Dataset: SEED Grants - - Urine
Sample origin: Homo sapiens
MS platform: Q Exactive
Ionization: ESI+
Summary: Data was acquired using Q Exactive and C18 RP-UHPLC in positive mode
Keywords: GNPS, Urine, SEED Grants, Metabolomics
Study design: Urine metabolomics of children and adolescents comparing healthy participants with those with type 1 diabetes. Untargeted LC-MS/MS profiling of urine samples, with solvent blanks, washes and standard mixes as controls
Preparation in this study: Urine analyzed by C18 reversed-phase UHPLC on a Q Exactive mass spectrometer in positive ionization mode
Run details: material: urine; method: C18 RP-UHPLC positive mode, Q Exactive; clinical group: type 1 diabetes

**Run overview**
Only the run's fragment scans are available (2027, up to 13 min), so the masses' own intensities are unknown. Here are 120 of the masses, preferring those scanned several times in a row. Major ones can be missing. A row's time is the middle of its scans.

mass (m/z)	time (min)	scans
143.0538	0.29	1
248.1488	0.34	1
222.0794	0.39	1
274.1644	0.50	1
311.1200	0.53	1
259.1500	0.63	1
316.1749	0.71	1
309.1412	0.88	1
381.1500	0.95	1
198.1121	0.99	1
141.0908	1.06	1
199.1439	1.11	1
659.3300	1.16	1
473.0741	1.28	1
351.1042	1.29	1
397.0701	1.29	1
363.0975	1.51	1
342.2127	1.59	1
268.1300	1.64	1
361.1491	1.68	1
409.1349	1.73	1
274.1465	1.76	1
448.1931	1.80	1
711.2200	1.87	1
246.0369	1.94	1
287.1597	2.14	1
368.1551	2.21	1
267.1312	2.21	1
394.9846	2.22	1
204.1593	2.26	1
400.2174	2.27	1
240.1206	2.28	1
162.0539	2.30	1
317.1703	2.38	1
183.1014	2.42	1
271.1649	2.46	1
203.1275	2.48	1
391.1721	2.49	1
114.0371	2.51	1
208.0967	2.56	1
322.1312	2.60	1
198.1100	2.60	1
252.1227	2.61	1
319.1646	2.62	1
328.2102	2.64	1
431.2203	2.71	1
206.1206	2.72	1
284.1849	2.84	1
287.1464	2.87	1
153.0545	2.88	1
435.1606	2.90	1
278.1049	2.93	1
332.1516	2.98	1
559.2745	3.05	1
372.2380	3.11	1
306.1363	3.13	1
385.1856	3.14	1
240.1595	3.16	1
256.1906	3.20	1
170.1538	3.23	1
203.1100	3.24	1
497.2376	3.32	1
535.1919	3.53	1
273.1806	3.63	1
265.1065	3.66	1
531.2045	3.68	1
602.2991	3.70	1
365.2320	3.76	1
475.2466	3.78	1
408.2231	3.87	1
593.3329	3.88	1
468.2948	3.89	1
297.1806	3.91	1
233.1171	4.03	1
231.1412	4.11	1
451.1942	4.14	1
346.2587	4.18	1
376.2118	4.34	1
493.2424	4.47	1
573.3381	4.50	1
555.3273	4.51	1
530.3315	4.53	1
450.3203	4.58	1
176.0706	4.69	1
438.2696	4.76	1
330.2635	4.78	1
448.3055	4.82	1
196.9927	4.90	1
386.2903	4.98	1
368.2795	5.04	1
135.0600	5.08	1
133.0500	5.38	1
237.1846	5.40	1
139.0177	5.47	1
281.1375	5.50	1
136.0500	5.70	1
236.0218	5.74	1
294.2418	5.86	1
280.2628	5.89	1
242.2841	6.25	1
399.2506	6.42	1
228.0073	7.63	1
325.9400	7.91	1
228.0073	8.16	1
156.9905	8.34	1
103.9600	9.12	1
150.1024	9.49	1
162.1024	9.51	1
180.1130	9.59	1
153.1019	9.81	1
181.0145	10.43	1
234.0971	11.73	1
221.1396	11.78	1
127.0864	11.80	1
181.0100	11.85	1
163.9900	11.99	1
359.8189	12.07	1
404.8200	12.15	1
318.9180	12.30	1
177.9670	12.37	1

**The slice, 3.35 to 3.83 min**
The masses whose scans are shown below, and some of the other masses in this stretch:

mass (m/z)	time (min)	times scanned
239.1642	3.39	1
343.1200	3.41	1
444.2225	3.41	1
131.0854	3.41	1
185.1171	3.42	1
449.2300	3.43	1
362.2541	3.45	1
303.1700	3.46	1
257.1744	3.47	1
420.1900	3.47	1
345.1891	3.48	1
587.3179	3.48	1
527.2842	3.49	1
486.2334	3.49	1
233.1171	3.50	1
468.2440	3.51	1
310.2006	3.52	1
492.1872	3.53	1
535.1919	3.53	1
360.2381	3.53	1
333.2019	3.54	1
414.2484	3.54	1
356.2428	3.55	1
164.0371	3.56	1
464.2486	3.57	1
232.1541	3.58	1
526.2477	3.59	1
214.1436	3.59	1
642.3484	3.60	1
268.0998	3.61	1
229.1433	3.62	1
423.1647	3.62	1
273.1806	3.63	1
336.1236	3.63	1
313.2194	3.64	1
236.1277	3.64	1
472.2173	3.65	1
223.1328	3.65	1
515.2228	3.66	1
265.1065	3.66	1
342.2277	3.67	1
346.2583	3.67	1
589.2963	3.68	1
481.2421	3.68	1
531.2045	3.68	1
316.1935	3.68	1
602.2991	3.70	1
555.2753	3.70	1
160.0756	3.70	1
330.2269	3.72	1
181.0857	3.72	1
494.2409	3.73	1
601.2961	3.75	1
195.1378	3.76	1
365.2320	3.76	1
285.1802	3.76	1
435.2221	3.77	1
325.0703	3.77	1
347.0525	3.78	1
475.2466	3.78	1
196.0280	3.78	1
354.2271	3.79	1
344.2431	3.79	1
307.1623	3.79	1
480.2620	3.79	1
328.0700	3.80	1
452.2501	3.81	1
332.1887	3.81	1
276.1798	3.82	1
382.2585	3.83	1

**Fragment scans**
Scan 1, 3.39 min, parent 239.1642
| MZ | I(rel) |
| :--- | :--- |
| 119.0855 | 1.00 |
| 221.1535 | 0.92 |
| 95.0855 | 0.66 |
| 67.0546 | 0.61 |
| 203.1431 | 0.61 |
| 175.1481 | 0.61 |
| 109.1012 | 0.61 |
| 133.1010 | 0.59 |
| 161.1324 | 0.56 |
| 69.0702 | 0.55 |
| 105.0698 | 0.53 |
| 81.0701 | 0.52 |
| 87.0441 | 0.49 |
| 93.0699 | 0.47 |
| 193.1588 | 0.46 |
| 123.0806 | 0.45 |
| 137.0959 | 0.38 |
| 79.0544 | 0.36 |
Neutral losses: H2O to 221.1535, 2 H2O to 203.1431, CH2O2 to 193.1588, CH2O2 + H2O to 175.1481. By mass alone: 133.1010 C10H13+, 119.0855 C9H11+, 109.1012 C8H13+, 95.0855 C7H11+, 67.0546 C5H7+.

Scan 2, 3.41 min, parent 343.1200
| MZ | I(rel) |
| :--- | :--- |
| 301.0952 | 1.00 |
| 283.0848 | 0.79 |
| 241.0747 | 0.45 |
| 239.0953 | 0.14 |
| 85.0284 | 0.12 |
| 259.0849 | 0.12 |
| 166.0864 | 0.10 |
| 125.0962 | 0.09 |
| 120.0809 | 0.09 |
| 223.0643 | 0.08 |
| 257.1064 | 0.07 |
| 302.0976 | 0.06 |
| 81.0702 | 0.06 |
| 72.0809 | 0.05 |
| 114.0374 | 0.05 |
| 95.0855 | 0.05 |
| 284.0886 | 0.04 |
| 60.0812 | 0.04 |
By mass alone: 125.0962 C8H13O+, 120.0809 C8H10N+, 85.0284 C4H5O2+, 81.0702 C6H9+.

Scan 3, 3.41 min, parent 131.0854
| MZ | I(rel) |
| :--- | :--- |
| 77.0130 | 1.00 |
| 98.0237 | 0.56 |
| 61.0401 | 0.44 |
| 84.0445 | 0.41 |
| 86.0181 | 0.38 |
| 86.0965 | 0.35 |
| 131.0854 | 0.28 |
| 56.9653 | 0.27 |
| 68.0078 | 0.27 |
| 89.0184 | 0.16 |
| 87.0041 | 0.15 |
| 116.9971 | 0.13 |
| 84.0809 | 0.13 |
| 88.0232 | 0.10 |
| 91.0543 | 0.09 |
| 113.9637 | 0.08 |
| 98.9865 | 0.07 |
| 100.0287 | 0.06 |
By mass alone: 91.0543 C7H7+.

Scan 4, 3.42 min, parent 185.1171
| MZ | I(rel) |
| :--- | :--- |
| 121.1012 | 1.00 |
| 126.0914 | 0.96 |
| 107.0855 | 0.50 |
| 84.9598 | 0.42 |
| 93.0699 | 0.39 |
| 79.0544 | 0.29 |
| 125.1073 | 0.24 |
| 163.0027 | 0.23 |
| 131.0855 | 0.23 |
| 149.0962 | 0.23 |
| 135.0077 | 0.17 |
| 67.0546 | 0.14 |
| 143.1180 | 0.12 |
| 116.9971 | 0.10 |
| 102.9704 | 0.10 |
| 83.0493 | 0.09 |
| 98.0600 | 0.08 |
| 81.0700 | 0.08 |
Fragments: 121.1012 C9H13+, 107.0855 C8H11+, 93.0699 C7H9+. Tentative composition C10H17O3+. (p = 0.56)

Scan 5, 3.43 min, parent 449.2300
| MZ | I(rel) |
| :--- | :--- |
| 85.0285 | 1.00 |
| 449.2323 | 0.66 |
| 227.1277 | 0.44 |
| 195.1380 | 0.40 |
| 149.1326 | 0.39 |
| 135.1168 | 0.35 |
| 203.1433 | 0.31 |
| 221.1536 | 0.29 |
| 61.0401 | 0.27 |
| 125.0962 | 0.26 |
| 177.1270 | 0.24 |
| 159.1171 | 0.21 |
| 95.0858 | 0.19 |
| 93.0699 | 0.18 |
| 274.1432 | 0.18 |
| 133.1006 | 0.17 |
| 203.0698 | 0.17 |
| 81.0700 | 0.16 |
Tentative composition C20H37N2O7S+. This scan alone may not settle the call. (p = 0.72)

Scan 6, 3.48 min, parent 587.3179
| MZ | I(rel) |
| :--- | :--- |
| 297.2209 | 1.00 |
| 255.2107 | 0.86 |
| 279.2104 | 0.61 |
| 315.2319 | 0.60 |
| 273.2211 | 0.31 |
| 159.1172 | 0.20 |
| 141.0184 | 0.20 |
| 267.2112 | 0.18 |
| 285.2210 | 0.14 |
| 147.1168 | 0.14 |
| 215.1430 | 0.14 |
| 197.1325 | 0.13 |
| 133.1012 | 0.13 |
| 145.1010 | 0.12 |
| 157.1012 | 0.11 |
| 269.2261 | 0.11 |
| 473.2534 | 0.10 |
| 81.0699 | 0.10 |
Candidate ion formulas, none certain: C33H47O9+ 0.16. By mass alone: 159.1172 C12H15+, 147.1168 C11H15+, 145.1010 C11H13+, 141.0184 C6H5O4+, 133.1012 C10H13+.

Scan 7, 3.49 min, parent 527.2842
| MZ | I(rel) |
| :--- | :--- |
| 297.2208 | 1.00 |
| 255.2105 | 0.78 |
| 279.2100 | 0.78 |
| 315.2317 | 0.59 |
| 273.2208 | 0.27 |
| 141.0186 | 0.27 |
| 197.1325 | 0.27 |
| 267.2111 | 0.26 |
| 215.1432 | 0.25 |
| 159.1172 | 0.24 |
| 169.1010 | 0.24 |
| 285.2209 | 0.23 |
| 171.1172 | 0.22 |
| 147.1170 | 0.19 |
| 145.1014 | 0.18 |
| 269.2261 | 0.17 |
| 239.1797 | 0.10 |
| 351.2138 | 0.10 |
Peaks explained: 297.2208 C21H29O+, 255.2105 C19H27+. C27H43O10+; most likely C27H42O10 as [M+H]+. No structure assigned. (p = 0.88)

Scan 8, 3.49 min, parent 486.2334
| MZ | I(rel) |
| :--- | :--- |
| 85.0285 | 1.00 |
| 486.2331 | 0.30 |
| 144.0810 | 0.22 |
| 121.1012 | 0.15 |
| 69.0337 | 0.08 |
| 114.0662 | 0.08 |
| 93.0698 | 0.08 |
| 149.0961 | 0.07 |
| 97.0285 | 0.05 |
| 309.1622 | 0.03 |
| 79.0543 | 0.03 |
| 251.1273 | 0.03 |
Fragment formulas: 144.0810 C10H10N+, 121.1012 C9H13+, 85.0285 C4H5O2+, 69.0337 C4H5O+. C23H36NO10+; most likely C23H35NO10 as [M+H]+. No structure assigned. (p = 0.89)

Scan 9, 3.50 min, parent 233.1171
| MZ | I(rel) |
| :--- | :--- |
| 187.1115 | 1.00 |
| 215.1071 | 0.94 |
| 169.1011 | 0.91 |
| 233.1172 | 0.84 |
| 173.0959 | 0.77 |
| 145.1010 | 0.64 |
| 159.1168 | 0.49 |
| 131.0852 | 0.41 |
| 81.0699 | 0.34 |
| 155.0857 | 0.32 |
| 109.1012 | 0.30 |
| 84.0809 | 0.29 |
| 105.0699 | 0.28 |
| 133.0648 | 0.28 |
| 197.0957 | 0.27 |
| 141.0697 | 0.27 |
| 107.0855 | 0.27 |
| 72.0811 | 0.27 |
Neutral losses: H2O to 215.1071, CH2O2 to 187.1115, C2H4O2 to 173.0959, CH2O2 + H2O to 169.1011. By mass alone: 169.1011 C13H13+, 159.1168 C12H15+, 145.1010 C11H13+, 131.0852 C10H11+, 81.0699 C6H9+.

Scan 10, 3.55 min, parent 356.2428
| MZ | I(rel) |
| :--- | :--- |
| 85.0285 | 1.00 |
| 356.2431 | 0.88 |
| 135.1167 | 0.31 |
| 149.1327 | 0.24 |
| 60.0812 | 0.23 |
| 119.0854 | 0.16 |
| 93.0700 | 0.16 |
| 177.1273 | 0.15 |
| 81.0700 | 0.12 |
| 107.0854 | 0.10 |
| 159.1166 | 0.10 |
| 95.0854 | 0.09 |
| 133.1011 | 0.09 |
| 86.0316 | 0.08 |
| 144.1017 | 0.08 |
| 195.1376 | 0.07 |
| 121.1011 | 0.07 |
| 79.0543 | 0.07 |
Assigned ions: 149.1327 C11H17+, 135.1167 C10H15+, 119.0854 C9H11+, 93.0700 C7H9+, 85.0285 C4H5O2+, 60.0812 C3H10N+. [M+H]+ of CAR 12:2;O, C19H33NO5 (rule-based lipid annotation).

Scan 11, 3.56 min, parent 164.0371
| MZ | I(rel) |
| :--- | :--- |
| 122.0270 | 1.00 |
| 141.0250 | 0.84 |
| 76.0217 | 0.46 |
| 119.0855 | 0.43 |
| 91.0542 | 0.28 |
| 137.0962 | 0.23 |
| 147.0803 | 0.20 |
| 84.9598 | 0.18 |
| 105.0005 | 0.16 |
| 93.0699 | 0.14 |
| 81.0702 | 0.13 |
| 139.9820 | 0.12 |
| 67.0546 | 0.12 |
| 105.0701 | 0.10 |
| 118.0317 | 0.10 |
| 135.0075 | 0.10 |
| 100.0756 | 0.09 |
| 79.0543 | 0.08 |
Assigned product ions: 122.0270 C3H8NO2S+, 105.0005 C3H5O2S+, 76.0217 C2H6NS+, 67.0546 C5H7+. C5H10NO3S+; most likely C5H9NO3S as [M+H]+. No structure assigned. Some main peaks are unassigned, so the spectrum may be mixed.

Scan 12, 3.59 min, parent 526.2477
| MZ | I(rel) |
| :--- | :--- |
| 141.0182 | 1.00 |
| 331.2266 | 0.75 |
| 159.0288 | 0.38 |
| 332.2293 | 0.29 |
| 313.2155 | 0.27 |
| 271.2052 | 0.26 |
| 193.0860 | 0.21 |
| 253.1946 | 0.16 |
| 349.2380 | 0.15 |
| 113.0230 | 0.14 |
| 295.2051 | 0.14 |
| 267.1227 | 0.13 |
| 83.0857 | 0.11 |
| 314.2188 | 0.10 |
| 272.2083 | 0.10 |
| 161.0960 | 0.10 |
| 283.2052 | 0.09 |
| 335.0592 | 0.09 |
C22H40NO13+; most likely C22H36O13 as [M+NH4]+. No structure assigned. This scan alone may not settle the call. (p = 0.83)

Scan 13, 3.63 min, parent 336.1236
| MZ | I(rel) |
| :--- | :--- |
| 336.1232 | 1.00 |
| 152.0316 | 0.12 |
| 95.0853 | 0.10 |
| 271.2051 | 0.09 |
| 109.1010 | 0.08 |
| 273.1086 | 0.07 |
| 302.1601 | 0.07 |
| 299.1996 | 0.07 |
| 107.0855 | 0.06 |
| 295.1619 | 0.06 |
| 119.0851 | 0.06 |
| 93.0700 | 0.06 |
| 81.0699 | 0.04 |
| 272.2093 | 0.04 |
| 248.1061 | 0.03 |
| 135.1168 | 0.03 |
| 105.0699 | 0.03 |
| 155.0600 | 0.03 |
C15H23NNaO4S+; most likely C15H23NO4S as [M+Na]+. No structure assigned. Another ion of the same compound would help confirm this. (p = 0.85)

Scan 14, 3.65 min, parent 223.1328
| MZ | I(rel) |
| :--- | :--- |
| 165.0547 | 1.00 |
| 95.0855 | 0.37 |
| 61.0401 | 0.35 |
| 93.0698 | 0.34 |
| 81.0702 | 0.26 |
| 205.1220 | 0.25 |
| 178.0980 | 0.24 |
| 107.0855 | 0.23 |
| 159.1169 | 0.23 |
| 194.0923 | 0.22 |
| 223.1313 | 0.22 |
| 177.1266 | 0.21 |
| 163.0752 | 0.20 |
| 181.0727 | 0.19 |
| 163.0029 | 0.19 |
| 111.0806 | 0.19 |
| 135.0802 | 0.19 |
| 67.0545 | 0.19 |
Fragments: 205.1220 C13H17O2+, 165.0547 C9H9O3+, 107.0855 C8H11+, 95.0855 C7H11+, 93.0698 C7H9+, 81.0702 C6H9+. C13H19O3+; most likely C13H18O3 as [M+H]+. No structure assigned. (p = 0.85).
Structure candidates for C13H18O3 [M+H]+, most likely first:
2-Hydroxyibuprofen, CC(C(=O)O)c1ccc(CC(C)(C)O)cc1, p=0.29
other, p=0.71

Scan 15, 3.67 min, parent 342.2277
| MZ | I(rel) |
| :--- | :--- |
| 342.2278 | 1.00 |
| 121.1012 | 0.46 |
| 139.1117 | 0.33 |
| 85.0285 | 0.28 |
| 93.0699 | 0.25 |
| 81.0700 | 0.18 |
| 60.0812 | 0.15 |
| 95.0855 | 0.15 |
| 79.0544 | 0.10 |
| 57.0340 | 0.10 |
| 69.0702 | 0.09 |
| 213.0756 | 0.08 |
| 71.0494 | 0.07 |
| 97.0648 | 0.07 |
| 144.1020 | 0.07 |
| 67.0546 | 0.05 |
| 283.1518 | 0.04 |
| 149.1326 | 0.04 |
Fragments: 139.1117 C9H15O+, 121.1012 C9H13+, 85.0285 C4H5O2+. Level 3: CAR 11:2;O | C18H31NO5 | [M+H]+.

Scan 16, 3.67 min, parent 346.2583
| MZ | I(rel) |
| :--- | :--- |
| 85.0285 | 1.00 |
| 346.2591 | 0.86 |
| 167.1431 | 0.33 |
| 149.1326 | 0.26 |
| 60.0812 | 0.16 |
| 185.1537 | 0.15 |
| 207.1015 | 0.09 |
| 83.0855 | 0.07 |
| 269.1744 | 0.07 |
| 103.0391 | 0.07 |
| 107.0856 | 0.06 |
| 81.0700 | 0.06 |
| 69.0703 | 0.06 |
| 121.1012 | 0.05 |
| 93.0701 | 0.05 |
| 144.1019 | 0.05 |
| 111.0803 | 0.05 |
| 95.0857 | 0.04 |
Fragments are those of a acylcarnitine. Mass fits CAR 11:0;O, C18H35NO5, as [M+H]+.

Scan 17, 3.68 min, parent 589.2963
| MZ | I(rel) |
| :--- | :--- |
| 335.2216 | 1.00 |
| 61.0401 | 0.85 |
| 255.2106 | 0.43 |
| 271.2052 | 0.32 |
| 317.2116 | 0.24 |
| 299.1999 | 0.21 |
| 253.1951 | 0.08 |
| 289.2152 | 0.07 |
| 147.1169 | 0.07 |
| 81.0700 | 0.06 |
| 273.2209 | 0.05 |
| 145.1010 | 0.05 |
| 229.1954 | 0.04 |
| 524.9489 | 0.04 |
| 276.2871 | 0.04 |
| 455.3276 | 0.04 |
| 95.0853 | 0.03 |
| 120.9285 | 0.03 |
Candidate ion formulas, none certain: C27H45N2O12+ 0.20. By mass alone: 147.1169 C11H15+, 81.0700 C6H9+.

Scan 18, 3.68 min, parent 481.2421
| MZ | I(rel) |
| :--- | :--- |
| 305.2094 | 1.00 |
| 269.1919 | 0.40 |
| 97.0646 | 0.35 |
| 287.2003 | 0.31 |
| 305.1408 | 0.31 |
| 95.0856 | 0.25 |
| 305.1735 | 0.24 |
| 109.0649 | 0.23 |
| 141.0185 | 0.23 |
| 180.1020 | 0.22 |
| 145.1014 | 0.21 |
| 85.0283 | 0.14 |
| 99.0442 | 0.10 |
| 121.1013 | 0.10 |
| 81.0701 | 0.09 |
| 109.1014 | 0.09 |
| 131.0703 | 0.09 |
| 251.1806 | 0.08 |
Fragment formulas: 287.2003 C19H27O2+, 97.0646 C6H9O+. C25H37O9+; most likely C25H36O9 as [M+H]+. No structure assigned. (p = 0.96)

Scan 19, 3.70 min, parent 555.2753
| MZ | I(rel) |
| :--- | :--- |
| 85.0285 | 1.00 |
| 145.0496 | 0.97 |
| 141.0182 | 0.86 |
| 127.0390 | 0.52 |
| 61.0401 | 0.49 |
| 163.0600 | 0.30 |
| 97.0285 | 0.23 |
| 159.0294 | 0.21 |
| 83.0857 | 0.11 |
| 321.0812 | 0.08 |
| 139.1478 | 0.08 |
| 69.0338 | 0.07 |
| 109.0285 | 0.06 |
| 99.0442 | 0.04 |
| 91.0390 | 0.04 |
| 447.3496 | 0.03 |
By mass alone: 145.0496 C6H9O4+, 127.0390 C6H7O3+, 97.0285 C5H5O2+, 85.0285 C4H5O2+, 83.0857 C6H11+.

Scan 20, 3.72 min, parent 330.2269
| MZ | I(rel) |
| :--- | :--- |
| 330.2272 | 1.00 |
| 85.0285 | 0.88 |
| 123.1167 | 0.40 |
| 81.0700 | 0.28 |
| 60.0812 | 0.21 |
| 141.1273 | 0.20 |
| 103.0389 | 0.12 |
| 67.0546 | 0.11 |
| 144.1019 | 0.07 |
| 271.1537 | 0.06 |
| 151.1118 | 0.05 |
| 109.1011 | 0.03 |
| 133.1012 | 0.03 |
Assigned ions: 123.1167 C9H15+, 85.0285 C4H5O2+, 81.0700 C6H9+, 60.0812 C3H10N+. [M+H]+ of CAR 10:1;O, C17H31NO5 (rule-based lipid annotation).

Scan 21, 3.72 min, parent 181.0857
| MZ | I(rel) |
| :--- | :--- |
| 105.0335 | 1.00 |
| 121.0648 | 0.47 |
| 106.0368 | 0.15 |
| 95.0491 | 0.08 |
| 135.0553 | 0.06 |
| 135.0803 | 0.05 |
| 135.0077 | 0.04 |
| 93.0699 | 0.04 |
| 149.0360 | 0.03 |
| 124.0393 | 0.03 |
Assigned product ions: 121.0648 C8H9O+, 105.0335 C7H5O+, 95.0491 C6H7O+. C10H13O3+; most likely C10H12O3 as [M+H]+. No structure assigned. (p = 0.84)

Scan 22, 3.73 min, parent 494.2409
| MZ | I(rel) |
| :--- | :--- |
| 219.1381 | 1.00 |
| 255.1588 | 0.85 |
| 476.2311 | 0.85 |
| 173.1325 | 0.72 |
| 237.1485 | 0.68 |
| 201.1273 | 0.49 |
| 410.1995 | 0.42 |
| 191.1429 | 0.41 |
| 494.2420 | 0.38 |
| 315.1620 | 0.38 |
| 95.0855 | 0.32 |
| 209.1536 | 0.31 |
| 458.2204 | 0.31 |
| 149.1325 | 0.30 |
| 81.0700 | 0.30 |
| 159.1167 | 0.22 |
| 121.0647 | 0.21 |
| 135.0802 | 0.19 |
Candidate ion formulas, none certain: C22H40NO9S+ 0.49. Neutral losses: H2O to 476.2311, 2 H2O to 458.2204. By mass alone: 173.1325 C13H17+, 159.1167 C12H15+, 149.1325 C11H17+, 95.0855 C7H11+, 81.0700 C6H9+.

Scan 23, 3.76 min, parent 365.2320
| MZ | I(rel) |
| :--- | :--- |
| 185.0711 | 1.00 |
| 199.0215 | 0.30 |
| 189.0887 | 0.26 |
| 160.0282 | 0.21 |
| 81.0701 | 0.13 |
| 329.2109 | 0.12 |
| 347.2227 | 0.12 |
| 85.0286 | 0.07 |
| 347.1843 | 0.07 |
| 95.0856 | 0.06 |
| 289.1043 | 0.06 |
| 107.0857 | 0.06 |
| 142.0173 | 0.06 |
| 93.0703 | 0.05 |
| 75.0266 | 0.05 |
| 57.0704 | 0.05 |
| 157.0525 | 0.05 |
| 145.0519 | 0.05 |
Fragment formulas: 329.2109 C21H29O3+, 81.0701 C6H9+. Tentative composition C21H33O5+. Some main peaks are unassigned, so the spectrum may be mixed.

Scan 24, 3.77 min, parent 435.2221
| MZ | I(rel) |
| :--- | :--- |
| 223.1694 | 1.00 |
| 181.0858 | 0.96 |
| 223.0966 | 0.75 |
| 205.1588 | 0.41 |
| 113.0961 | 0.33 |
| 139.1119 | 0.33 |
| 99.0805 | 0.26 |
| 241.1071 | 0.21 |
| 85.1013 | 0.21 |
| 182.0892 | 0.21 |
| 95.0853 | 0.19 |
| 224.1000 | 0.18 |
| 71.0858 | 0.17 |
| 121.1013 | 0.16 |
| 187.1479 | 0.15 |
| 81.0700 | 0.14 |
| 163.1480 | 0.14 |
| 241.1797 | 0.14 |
Fragment formulas: 223.1694 C14H23O2+, 223.0966 C12H15O4+, 181.0858 C10H13O3+. Tentative composition C20H35O10+. (p = 0.84)

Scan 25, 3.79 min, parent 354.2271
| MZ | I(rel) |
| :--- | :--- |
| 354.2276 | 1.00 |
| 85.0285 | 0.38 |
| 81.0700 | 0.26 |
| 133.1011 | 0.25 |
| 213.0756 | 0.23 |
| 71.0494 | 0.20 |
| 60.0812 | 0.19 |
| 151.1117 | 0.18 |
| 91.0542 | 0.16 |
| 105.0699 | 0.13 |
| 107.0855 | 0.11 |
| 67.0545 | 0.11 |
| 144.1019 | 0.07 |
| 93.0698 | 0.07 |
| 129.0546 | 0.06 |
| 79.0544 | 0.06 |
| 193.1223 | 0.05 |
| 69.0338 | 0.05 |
Fragments: 213.0756 C10H13O5+, 133.1011 C10H13+, 85.0285 C4H5O2+, 81.0700 C6H9+, 71.0494 C4H7O+, 60.0812 C3H10N+. Lipid: CAR 12:3;O (C19H31NO5, [M+H]+).

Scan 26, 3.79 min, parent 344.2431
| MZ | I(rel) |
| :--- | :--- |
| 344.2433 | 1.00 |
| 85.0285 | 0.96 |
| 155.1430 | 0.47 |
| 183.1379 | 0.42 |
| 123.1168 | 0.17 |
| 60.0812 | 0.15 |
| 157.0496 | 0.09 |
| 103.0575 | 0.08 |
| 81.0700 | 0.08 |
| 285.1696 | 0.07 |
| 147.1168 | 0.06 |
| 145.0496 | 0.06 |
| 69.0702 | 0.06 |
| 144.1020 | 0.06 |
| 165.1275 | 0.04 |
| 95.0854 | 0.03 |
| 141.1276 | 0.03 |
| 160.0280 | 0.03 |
Peaks explained: 183.1379 C11H19O2+, 155.1430 C10H19O+, 85.0285 C4H5O2+. Lipid: CAR 11:1;O (C18H33NO5, [M+H]+).

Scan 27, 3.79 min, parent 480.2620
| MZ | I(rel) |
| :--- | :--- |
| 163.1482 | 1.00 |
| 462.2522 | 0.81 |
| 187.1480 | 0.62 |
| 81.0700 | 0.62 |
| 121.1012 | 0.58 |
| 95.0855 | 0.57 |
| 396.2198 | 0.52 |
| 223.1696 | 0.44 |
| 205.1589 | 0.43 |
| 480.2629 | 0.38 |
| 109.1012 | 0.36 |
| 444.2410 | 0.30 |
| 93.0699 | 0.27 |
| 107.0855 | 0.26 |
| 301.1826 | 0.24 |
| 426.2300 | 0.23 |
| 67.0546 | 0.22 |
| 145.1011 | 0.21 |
Candidate ion formulas, none certain: C22H42NO8S+ 0.49. Neutral losses: H2O to 462.2522, 2 H2O to 444.2410, 3 H2O to 426.2300. By mass alone: 163.1482 C12H19+, 121.1012 C9H13+, 109.1012 C8H13+, 95.0855 C7H11+, 81.0700 C6H9+.

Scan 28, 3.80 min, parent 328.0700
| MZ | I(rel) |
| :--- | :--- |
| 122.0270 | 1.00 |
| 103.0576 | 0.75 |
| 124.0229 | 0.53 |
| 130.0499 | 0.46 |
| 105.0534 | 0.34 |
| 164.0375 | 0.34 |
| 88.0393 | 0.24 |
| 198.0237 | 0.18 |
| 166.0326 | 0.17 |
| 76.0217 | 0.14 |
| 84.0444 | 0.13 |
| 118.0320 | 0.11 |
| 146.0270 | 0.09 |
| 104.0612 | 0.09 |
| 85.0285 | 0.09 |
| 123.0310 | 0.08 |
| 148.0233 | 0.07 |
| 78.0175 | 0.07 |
By mass alone: 130.0499 C5H8NO3+, 88.0393 C3H6NO2+, 85.0285 C4H5O2+, 84.0444 C4H6NO+.

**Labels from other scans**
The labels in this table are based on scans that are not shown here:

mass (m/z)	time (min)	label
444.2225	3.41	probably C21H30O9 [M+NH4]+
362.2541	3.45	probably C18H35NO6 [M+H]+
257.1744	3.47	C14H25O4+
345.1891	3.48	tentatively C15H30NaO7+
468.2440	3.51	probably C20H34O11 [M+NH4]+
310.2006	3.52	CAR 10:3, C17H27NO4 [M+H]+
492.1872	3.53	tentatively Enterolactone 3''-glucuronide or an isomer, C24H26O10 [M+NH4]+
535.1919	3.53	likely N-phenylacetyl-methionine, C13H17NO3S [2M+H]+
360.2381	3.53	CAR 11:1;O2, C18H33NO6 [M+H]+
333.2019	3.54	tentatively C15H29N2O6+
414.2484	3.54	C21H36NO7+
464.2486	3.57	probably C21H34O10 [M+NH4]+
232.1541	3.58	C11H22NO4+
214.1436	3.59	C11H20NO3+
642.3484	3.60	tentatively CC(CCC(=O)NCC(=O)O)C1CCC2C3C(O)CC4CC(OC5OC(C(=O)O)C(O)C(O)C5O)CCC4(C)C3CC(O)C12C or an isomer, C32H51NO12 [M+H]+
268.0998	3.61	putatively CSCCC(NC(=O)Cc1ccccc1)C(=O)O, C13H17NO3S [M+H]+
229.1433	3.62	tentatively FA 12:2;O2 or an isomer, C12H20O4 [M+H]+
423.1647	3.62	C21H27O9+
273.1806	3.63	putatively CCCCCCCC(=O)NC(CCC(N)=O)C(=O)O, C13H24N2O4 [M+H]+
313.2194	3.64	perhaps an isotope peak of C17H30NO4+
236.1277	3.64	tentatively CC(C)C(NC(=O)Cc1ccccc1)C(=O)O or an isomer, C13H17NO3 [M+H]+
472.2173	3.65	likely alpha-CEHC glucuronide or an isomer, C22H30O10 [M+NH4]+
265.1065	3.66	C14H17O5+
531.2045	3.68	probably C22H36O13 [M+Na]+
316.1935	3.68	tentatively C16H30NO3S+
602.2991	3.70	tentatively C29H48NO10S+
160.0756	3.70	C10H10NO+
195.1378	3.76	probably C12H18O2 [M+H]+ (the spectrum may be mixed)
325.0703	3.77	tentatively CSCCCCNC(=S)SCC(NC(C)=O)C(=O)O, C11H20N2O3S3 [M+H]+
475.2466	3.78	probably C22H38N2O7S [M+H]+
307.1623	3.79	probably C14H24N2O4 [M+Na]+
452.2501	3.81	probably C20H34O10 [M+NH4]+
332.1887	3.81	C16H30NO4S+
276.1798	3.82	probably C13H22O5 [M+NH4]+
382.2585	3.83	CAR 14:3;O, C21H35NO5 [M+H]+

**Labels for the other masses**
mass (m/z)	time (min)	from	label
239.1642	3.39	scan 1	not assigned
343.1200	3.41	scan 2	not assigned
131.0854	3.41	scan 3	not assigned
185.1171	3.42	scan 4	tentatively C10H17O3+
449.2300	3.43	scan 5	tentatively C20H37N2O7S+
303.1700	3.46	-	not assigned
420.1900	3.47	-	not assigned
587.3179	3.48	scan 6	not assigned
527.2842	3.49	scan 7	probably C27H42O10 [M+H]+
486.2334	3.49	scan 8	probably C23H35NO10 [M+H]+
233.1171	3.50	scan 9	not assigned
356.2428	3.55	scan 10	CAR 12:2;O, C19H33NO5 [M+H]+
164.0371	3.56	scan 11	probably C5H9NO3S [M+H]+ (the spectrum may be mixed)
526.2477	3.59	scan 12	probably C22H36O13 [M+NH4]+
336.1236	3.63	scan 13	probably C15H23NO4S [M+Na]+
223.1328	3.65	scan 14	probably C13H18O3 [M+H]+
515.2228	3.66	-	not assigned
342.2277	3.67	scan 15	CAR 11:2;O, C18H31NO5 [M+H]+
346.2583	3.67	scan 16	CAR 11:0;O, C18H35NO5 [M+H]+
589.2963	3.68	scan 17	not assigned
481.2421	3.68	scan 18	probably C25H36O9 [M+H]+
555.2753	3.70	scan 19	not assigned
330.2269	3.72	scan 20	CAR 10:1;O, C17H31NO5 [M+H]+
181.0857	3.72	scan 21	probably C10H12O3 [M+H]+
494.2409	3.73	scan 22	not assigned
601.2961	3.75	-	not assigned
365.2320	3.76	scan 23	tentatively C21H33O5+ (the spectrum may be mixed)
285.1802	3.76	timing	probably [M+H]+ of the molecule that gives 307.1623 (C14H24N2O4)
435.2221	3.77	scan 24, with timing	probably [M+H]+ of the molecule that gives 452.2501 (C20H34O10)
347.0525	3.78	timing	probably [M+Na]+ of the molecule that gives 325.0703 (tentatively CSCCCCNC(=S)SCC(NC(C)=O)C(=O)O)
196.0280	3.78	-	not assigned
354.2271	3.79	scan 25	CAR 12:3;O, C19H31NO5 [M+H]+
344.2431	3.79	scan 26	CAR 11:1;O, C18H33NO5 [M+H]+
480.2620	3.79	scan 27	not assigned
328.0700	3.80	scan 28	not assigned

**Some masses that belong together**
- At 3.77 min, 2 masses probably come from one molecule, tentatively CSCCCCNC(=S)SCC(NC(C)=O)C(=O)O (C11H20N2O3S3): 325.0703 [M+H]+ and 347.0525 [M+Na]+.
- At 3.79 min, 2 masses probably come from one molecule, C14H24N2O4: 307.1623 [M+Na]+ and 285.1802 [M+H]+.
- At 3.81 min, 2 masses probably come from one molecule, C20H34O10: 452.2501 [M+NH4]+ and 435.2221 [M+H]+.